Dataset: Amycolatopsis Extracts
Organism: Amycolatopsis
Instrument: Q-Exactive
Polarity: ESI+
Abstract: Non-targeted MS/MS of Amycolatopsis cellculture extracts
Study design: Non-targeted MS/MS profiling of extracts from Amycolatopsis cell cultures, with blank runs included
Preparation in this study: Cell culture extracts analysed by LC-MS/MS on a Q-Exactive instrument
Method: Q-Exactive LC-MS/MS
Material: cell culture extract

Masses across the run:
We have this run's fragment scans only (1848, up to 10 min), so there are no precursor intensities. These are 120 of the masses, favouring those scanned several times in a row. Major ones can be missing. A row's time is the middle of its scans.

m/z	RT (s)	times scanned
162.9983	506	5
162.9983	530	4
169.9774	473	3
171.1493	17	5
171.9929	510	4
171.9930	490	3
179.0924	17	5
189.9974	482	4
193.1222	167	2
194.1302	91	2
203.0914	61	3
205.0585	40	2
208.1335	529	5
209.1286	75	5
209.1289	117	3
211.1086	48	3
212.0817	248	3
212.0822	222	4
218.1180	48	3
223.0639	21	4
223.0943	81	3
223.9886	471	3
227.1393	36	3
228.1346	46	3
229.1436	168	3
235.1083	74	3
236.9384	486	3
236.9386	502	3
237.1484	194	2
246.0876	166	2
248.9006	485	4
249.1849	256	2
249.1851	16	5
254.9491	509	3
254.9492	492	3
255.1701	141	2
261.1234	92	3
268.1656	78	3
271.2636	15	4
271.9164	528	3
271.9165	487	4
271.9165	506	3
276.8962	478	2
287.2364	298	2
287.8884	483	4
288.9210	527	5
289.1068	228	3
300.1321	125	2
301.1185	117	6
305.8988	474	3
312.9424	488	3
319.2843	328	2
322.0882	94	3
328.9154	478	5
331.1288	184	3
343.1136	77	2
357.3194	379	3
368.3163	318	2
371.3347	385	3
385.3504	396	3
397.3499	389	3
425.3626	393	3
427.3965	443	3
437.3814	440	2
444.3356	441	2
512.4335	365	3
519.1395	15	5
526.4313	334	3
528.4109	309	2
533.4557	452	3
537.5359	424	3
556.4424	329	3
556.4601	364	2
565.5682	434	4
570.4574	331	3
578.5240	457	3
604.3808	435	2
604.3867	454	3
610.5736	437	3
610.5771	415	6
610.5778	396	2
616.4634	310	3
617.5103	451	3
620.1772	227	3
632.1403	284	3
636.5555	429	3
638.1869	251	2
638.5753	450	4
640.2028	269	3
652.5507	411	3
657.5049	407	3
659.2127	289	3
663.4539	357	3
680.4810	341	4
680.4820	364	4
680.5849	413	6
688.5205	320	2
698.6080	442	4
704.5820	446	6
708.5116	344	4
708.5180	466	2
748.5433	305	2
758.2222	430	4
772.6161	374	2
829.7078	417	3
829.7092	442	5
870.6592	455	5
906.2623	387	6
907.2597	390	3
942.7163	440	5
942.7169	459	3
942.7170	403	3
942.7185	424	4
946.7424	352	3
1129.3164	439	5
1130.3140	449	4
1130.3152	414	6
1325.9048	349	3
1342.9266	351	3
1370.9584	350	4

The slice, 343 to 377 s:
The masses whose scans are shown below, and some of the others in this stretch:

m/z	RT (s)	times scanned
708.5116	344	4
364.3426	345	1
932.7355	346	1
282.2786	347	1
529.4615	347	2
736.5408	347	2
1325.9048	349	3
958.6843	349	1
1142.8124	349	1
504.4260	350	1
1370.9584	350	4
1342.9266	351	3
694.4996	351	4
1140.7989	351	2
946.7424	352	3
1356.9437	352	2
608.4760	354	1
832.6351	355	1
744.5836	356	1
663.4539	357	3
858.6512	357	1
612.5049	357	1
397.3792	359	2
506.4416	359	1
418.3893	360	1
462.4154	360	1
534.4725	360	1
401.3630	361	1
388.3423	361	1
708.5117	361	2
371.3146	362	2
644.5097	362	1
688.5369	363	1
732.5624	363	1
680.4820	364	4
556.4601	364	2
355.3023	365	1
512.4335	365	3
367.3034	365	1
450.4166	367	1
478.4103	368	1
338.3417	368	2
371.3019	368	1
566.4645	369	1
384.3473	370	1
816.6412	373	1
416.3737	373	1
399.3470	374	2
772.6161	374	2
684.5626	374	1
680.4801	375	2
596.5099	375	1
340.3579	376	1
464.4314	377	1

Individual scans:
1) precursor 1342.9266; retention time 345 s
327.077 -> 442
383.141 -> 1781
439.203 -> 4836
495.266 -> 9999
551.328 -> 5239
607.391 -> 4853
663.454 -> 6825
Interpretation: The ion is C84H130NO8P2+. This ion alone may not settle the call. Some main peaks are unassigned, so the spectrum may be mixed.

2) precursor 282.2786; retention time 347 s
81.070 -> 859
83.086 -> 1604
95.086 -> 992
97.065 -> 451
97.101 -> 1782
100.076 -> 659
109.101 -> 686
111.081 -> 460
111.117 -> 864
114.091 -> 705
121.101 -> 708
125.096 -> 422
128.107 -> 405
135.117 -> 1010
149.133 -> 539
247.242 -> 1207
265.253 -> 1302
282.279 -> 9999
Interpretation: The ion is C18H36NO+. Likely class: Fatty Acyls. May be an in-source fragment.
Fragment ions: 282.279 = C18H36NO+ (precursor); 265.253 = C18H33O+ (loss of NH3); 247.242 = C18H31+ (loss of H2O + NH3); 149.133 = C11H17+; 135.117 = C10H15+; 128.107 = C7H14NO+ (loss of C11H22); 125.096 = C8H13O+ (loss of C10H23N); 121.101 = C9H13+; 114.091 = C6H12NO+ (loss of C12H24); 111.117 = C8H15+ (loss of C10H21NO); 111.081 = C7H11O+ (loss of C11H25N); 109.101 = C8H13+ (loss of C10H23NO); 100.076 = C5H10NO+ (loss of C13H26); 97.101 = C7H13+ (loss of C11H23NO); 97.065 = C6H9O+ (loss of C12H27N); 95.086 = C7H11+ (loss of C11H25NO); 83.086 = C6H11+ (loss of C12H25NO); 81.070 = C6H9+

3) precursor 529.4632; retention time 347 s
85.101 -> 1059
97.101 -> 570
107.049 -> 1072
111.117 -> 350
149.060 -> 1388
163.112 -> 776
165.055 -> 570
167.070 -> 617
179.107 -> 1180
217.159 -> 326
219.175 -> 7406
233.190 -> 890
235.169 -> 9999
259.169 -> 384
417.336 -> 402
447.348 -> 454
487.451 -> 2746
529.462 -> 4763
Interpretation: Tentative composition C35H61O3+.
Fragment ions: 529.462 = C35H61O3+ (precursor); 487.451 = C33H59O2+ (loss of C2H2O); 417.336 = C27H45O3+ (loss of C8H16); 235.169 = C15H23O2+; 233.190 = C16H25O+; 219.175 = C15H23O+; 179.107 = C11H15O2+; 167.070 = C9H11O3+; 165.055 = C9H9O3+; 163.112 = C11H15O+; 149.060 = C9H9O2+; 107.049 = C7H7O+; 97.101 = C7H13+; 85.101 = C6H13+

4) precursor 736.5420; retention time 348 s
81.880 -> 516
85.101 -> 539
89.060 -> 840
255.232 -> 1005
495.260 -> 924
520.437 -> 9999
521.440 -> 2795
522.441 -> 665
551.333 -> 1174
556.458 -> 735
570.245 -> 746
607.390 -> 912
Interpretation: By mass alone: 89.060 C4H9O2+, 85.101 C6H13+.

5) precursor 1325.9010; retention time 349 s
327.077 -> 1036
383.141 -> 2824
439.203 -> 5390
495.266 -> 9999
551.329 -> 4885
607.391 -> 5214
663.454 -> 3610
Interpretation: [2M+H]+ of C42H63O4P, probably Tris(2,4-di-tert-butylphenyl)phosphate, CC(C)(C)c1ccc(OP(=O)(Oc2ccc(C(C)(C)C)cc2C(C)(C)C)Oc2ccc(C(C)(C)C)cc2C(C)(C)C)c(C(C)(C)C)c1. This ion alone may not settle the call.

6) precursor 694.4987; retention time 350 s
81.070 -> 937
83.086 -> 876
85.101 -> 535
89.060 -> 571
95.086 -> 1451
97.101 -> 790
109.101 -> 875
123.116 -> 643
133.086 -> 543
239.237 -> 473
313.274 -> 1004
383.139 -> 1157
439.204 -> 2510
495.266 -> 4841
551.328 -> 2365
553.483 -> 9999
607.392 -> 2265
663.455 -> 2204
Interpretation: Tentative composition C36H73NO9P+. A better scan would help confirm this.

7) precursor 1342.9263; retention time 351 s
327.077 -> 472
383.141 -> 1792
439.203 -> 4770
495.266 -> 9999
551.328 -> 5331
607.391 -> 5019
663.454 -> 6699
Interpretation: Elutes with scan 5, and the two masses fit one molecule, C42H63O4P, as [2M+H]+ there and [2M+NH4]+ here. So this ion is probably C84H130NO8P2+.

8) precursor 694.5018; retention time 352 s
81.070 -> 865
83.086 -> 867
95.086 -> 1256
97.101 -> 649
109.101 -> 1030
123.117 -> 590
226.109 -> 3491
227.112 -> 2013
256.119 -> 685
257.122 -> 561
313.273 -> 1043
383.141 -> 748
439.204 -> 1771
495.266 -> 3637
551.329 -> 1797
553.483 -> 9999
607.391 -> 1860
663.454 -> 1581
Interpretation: Ion C36H73NO9P+, likely [M+H]+ of C36H72NO9P; structure open. Likely class: Glycerophospholipids. A better scan would help confirm this.
Fragment ions: 553.483 = C34H65O5+ (loss of C2H8NO4P); 313.273 = C19H37O3+; 256.119 = C12H18NO5+; 226.109 = C11H16NO4+; 123.117 = C9H15+; 109.101 = C8H13+; 97.101 = C7H13+; 95.086 = C7H11+; 83.086 = C6H11+; 81.070 = C6H9+

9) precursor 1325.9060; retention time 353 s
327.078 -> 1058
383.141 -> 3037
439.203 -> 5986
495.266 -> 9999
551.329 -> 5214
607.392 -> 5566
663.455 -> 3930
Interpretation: [2M+H]+ of C42H63O4P; best candidate, uncertain: Tris(2,4-di-tert-butylphenyl)phosphate, CC(C)(C)c1ccc(OP(=O)(Oc2ccc(C(C)(C)C)cc2C(C)(C)C)Oc2ccc(C(C)(C)C)cc2C(C)(C)C)c(C(C)(C)C)c1. This ion alone may not settle the call.

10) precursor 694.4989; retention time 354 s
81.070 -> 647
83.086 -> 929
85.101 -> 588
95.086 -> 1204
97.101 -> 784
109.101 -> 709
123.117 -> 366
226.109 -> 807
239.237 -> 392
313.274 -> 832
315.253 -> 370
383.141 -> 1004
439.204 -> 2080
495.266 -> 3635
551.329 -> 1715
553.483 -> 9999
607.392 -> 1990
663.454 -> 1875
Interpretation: Tentative composition C36H73NO9P+. A better scan would help confirm this.

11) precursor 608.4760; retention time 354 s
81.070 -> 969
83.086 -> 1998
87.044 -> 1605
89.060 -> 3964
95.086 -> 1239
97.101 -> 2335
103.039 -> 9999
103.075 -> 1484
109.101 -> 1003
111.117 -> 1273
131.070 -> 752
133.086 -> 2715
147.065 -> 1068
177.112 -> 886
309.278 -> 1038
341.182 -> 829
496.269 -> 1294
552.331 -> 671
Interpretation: Tentative composition C32H66NO9+.
Fragment ions: 341.182 = C14H29O9+; 309.278 = C20H37O2+; 147.065 = C6H11O4+; 131.070 = C6H11O3+; 111.117 = C8H15+; 109.101 = C8H13+; 103.075 = C5H11O2+; 103.039 = C4H7O3+; 97.101 = C7H13+; 95.086 = C7H11+; 87.044 = C4H7O2+; 83.086 = C6H11+; 81.070 = C6H9+
Possible structures for C32H62O9 [M+NH4]+ (probability): 0.21 CCCCCCCCC=CCCCCCCCCOCCOCCOCCOCCOCCOCCOCC(=O)O (in silico); 0.79 other

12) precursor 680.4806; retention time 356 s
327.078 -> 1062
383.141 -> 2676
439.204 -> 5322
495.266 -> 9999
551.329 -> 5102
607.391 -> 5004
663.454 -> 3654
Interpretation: [M+NH4]+ of C42H63O4P, probably Tris(2,4-di-tert-butylphenyl)phosphate, CC(C)(C)c1ccc(OP(=O)(Oc2ccc(C(C)(C)C)cc2C(C)(C)C)Oc2ccc(C(C)(C)C)cc2C(C)(C)C)c(C(C)(C)C)c1. Likely class: Organic phosphoric acids and derivatives.
Fragment ions: 663.454 = C42H64O4P+ (loss of NH3); 607.391 = C38H56O4P+ (loss of C4H11N); 551.329 = C34H48O4P+ (loss of C8H19N); 495.266 = C30H40O4P+ (loss of C12H27N); 439.204 = C26H32O4P+; 383.141 = C22H24O4P+; 327.078 = C18H16O4P+
Possible structures for C42H63O4P [M+NH4]+ (probability): 0.84 Tris(2,4-di-tert-butylphenyl)phosphate, CC(C)(C)c1ccc(OP(=O)(Oc2ccc(C(C)(C)C)cc2C(C)(C)C)Oc2ccc(C(C)(C)C)cc2C(C)(C)C)c(C(C)(C)C)c1; 0.16 other

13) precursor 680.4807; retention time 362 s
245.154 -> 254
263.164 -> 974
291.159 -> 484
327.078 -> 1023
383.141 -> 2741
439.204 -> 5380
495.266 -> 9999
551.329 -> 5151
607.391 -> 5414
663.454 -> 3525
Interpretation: [M+NH4]+ of C42H63O4P, probably Tris(2,4-di-tert-butylphenyl)phosphate, CC(C)(C)c1ccc(OP(=O)(Oc2ccc(C(C)(C)C)cc2C(C)(C)C)Oc2ccc(C(C)(C)C)cc2C(C)(C)C)c(C(C)(C)C)c1. Likely class: Organic phosphoric acids and derivatives.
Fragment ions: 663.454 = C42H64O4P+ (loss of NH3); 607.391 = C38H56O4P+ (loss of C4H11N); 551.329 = C34H48O4P+ (loss of C8H19N); 495.266 = C30H40O4P+ (loss of C12H27N); 439.204 = C26H32O4P+; 383.141 = C22H24O4P+; 327.078 = C18H16O4P+
Possible structures for C42H63O4P [M+NH4]+ (probability): 0.84 Tris(2,4-di-tert-butylphenyl)phosphate, CC(C)(C)c1ccc(OP(=O)(Oc2ccc(C(C)(C)C)cc2C(C)(C)C)Oc2ccc(C(C)(C)C)cc2C(C)(C)C)c(C(C)(C)C)c1; 0.16 other

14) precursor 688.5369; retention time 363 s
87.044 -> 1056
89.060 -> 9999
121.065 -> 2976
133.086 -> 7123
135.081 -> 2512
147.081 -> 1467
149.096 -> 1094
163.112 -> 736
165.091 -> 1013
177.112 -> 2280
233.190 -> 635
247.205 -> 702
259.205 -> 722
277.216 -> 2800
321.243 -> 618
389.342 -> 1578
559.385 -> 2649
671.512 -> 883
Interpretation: Ion C38H74NO9+, likely [M+NH4]+ of C38H70O9; structure open.
Fragment ions: 671.512 = C38H71O9+ (loss of NH3); 559.385 = C30H55O9+ (loss of C8H19N); 321.243 = C20H33O3+; 277.216 = C18H29O2+; 259.205 = C18H27O+; 247.205 = C17H27O+; 233.190 = C16H25O+; 165.091 = C10H13O2+; 163.112 = C11H15O+; 149.096 = C10H13O+; 147.081 = C10H11O+; 135.081 = C9H11O+; 121.065 = C8H9O+; 87.044 = C4H7O2+
Possible structures for C38H70O9 [M+NH4]+ (probability): 0.07 CCCCCCCCOCCOCCOCCOCCOCCOCCOCCOCCOc1ccc(CCCCCCCC)cc1; 0.05 CC(C)(C)CC(C)(C)c1ccc(OCCOCCOCCOCCOCCOCCOCCOCCO)c(C(C)(C)CC(C)(C)C)c1 (in silico); 0.88 other

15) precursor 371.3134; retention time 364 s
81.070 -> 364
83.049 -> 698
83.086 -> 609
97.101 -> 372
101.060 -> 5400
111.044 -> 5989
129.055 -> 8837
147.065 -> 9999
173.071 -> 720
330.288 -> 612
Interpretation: By mass alone: 83.086 C6H11+. Candidate ion formulas, none certain: C22H43O4+, score 0.38. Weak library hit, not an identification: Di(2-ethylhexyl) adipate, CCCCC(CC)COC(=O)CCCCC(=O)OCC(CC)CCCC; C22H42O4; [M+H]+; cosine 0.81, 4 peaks.

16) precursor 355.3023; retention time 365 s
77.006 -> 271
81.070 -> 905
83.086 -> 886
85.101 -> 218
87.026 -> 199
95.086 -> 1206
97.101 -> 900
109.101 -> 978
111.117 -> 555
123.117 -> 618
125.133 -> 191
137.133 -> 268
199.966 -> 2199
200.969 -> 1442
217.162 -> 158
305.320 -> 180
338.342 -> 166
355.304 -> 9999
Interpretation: By mass alone: 137.133 C10H17+, 125.133 C9H17+, 123.117 C9H15+, 111.117 C8H15+, 109.101 C8H13+, 97.101 C7H13+, 95.086 C7H11+, 85.101 C6H13+, 83.086 C6H11+, 81.070 C6H9+.

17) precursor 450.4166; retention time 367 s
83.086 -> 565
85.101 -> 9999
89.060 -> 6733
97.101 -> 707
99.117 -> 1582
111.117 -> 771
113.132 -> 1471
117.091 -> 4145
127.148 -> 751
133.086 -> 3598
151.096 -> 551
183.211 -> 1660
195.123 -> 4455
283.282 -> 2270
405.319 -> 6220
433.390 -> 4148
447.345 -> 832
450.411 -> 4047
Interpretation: Ion C25H56NO5+, likely [M+NH4]+ of C25H52O5; structure open.
Fragment ions: 450.411 = C25H56NO5+ (precursor); 433.390 = C25H53O5+ (loss of NH3); 195.123 = C8H19O5+; 183.211 = C13H27+; 151.096 = C6H15O4+; 127.148 = C9H19+; 117.091 = C6H13O2+; 113.132 = C8H17+; 111.117 = C8H15+; 99.117 = C7H15+; 97.101 = C7H13+; 85.101 = C6H13+; 83.086 = C6H11+

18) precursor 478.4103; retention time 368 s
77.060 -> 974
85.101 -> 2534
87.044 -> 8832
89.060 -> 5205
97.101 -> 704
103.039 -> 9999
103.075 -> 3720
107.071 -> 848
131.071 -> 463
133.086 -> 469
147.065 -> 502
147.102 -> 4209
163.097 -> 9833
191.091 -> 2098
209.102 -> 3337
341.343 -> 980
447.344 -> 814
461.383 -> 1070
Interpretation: Ion C26H56NO6+, likely [M+NH4]+ of C26H52O6; structure open.
Fragment ions: 461.383 = C26H53O6+ (loss of NH3); 341.343 = C22H45O2+ (loss of C4H11NO4); 209.102 = C8H17O6+; 191.091 = C8H15O5+; 163.097 = C7H15O4+; 147.102 = C7H15O3+; 147.065 = C6H11O4+; 131.071 = C6H11O3+; 107.071 = C4H11O3+; 103.075 = C5H11O2+; 103.039 = C4H7O3+; 97.101 = C7H13+; 87.044 = C4H7O2+; 85.101 = C6H13+; 77.060 = C3H9O2+
Possible structures for C26H52O6 [M+NH4]+ (probability): 0.23 2-[2-[2-(2-octadecoxyethoxy)ethoxy]ethoxy]acetic acid, CCCCCCCCCCCCCCCCCCOCCOCCOCCOCC(=O)O; 0.77 other

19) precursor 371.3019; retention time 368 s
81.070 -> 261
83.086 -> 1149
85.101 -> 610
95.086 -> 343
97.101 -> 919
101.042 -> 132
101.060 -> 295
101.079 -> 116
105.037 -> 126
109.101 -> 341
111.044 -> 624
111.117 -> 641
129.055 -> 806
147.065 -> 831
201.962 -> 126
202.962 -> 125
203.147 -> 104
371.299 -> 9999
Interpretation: By mass alone: 111.117 C8H15+, 109.101 C8H13+, 97.101 C7H13+, 95.086 C7H11+, 85.101 C6H13+, 83.086 C6H11+, 81.070 C6H9+.

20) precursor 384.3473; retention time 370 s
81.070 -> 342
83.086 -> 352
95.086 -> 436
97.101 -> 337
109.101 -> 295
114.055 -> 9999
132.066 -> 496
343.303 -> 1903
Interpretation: Tentative composition C23H46NO3+.
Fragment ions: 132.066 = C5H10NO3+; 114.055 = C5H8NO2+; 95.086 = C7H11+

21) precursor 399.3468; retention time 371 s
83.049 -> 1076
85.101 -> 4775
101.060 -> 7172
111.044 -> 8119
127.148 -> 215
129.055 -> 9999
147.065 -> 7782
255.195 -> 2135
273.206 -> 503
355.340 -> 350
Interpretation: Ion C24H47O4+, likely [M+H]+ of C24H46O4; structure open. Likely class: Fatty Acyls.
Fragment ions: 273.206 = C15H29O4+ (loss of C9H18); 255.195 = C15H27O3+ (loss of C9H20O); 147.065 = C6H11O4+; 129.055 = C6H9O3+; 111.044 = C6H7O2+; 101.060 = C5H9O2+; 85.101 = C6H13+; 83.049 = C5H7O+
Possible structures for C24H46O4 [M+H]+ (probability): 0.20 bis(7-methyloctyl) hexanedioate, CC(C)CCCCCCOC(=O)CCCCC(=O)OCCCCCCC(C)C; 0.04 dinonyl hexanedioate, CCCCCCCCCOC(=O)CCCCC(=O)OCCCCCCCCC; 0.76 other

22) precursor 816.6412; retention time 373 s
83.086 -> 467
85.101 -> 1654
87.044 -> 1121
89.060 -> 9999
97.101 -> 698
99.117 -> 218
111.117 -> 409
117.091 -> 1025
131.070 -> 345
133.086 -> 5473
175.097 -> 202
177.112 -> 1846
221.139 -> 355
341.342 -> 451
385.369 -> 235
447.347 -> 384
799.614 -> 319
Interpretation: Ion C42H90NO13+, likely [M+NH4]+ of C42H86O13; structure open.
Fragment ions: 341.342 = C22H45O2+; 177.112 = C8H17O4+; 133.086 = C6H13O3+; 117.091 = C6H13O2+; 111.117 = C8H15+; 97.101 = C7H13+; 89.060 = C4H9O2+; 87.044 = C4H7O2+; 85.101 = C6H13+; 83.086 = C6H11+

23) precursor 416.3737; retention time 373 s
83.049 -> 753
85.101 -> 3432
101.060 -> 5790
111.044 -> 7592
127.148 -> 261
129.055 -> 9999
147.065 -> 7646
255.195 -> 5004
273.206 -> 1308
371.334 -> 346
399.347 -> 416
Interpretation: Comes out with scan 21, and together they fit one molecule, C24H46O4, as [M+H]+ there and [M+NH4]+ here. The ion is then C24H50NO4+.
Fragment ions: 399.347 = C24H47O4+ (loss of NH3); 273.206 = C15H29O4+ (loss of C9H21N); 147.065 = C6H11O4+; 129.055 = C6H9O3+; 111.044 = C6H7O2+; 101.060 = C5H9O2+; 85.101 = C6H13+; 83.049 = C5H7O+

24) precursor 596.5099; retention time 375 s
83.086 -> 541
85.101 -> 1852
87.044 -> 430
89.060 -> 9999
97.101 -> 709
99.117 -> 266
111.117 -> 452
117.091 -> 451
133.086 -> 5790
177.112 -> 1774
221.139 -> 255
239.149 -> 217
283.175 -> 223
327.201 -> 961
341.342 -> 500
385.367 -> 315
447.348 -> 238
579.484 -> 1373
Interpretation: Ion C32H70NO8+, likely [M+NH4]+ of C32H66O8; structure open. Likely class: Organooxygen compounds.
Fragment ions: 579.484 = C32H67O8+ (loss of NH3); 327.201 = C14H31O8+; 117.091 = C6H13O2+; 111.117 = C8H15+; 97.101 = C7H13+; 87.044 = C4H7O2+; 85.101 = C6H13+; 83.086 = C6H11+
Possible structures for C32H66O8 [M+NH4]+ (probability): 0.51 CCCCCCCCCCCCCCCCCCOCCOCCOCCOCCOCCOCCOCCO; 0.49 other

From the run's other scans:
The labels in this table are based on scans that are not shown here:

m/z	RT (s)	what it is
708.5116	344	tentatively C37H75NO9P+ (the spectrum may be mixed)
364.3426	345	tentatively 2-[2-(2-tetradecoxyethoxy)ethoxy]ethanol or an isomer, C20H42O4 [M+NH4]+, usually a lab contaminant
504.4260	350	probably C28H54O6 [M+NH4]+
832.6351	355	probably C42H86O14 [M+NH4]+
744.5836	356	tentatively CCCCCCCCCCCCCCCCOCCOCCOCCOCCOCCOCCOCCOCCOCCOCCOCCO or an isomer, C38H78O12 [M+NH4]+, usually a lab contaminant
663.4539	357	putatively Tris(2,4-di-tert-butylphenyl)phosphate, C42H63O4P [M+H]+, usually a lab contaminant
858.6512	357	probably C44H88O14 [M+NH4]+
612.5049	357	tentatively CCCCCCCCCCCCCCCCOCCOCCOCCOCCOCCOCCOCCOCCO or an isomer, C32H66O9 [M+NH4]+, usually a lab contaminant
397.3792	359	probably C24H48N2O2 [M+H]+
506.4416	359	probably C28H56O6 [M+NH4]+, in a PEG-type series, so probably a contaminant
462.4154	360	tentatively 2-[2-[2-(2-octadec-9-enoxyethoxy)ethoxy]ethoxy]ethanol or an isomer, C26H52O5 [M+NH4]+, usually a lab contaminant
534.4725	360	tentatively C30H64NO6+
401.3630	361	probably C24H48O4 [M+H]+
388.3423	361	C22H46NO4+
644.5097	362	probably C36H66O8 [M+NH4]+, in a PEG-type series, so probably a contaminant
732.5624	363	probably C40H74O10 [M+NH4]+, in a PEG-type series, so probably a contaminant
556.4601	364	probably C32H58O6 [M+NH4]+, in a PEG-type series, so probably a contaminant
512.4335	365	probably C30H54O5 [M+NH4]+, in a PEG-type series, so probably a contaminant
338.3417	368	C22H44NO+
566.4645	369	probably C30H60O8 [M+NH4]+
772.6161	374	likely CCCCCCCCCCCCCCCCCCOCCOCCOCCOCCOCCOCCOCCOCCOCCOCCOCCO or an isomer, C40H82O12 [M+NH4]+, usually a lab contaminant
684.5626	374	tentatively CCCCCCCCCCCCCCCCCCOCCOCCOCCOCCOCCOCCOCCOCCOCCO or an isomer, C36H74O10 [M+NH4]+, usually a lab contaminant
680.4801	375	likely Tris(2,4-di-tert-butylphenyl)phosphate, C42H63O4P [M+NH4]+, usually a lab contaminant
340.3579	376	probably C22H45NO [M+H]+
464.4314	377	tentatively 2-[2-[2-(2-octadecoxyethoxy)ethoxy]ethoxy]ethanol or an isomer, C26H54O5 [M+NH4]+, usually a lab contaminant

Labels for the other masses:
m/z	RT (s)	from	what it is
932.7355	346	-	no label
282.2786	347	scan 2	C18H36NO+
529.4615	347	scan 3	tentatively C35H61O3+
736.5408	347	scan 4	no label
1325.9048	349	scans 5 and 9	likely Tris(2,4-di-tert-butylphenyl)phosphate, C42H63O4P [2M+H]+, usually a lab contaminant
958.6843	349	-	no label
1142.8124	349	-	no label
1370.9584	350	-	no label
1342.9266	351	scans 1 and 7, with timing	probably [2M+NH4]+ of the molecule that gives 1325.9048 (likely Tris(2,4-di-tert-butylphenyl)phosphate), usually a lab contaminant
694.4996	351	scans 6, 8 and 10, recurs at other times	probably C36H72NO9P [M+H]+ (perhaps background, or a peak's tail)
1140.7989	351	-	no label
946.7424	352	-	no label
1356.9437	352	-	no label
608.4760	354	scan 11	tentatively C32H66NO9+
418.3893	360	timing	probably [M+NH4]+ of the molecule that gives 401.3630 (C24H48O4)
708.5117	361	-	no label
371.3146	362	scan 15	no label
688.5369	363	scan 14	probably C38H70O9 [M+NH4]+, in a PEG-type series, so probably a contaminant
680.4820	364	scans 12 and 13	likely Tris(2,4-di-tert-butylphenyl)phosphate, C42H63O4P [M+NH4]+, usually a lab contaminant
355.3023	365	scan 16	no label
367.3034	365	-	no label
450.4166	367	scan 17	probably C25H52O5 [M+NH4]+
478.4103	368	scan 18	probably C26H52O6 [M+NH4]+
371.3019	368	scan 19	no label
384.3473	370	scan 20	tentatively C23H46NO3+
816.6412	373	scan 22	probably C42H86O13 [M+NH4]+, in a PEG-type series, so probably a contaminant
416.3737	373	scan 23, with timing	probably [M+NH4]+ of the molecule that gives 399.3470 (C24H46O4)
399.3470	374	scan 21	probably C24H46O4 [M+H]+
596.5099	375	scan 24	probably C32H66O8 [M+NH4]+, in a PEG-type series, so probably a contaminant

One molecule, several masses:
- At 349 s, 2 masses probably come from one molecule, likely Tris(2,4-di-tert-butylphenyl)phosphate (C42H63O4P), usually a lab contaminant: 1325.9048 [2M+H]+ and 1342.9266 [2M+NH4]+.
- At 361 s, 2 masses probably come from one molecule, C24H48O4: 401.3630 [M+H]+ and 418.3893 [M+NH4]+.
- At 374 s, 2 masses probably come from one molecule, C24H46O4: 399.3470 [M+H]+ and 416.3737 [M+NH4]+.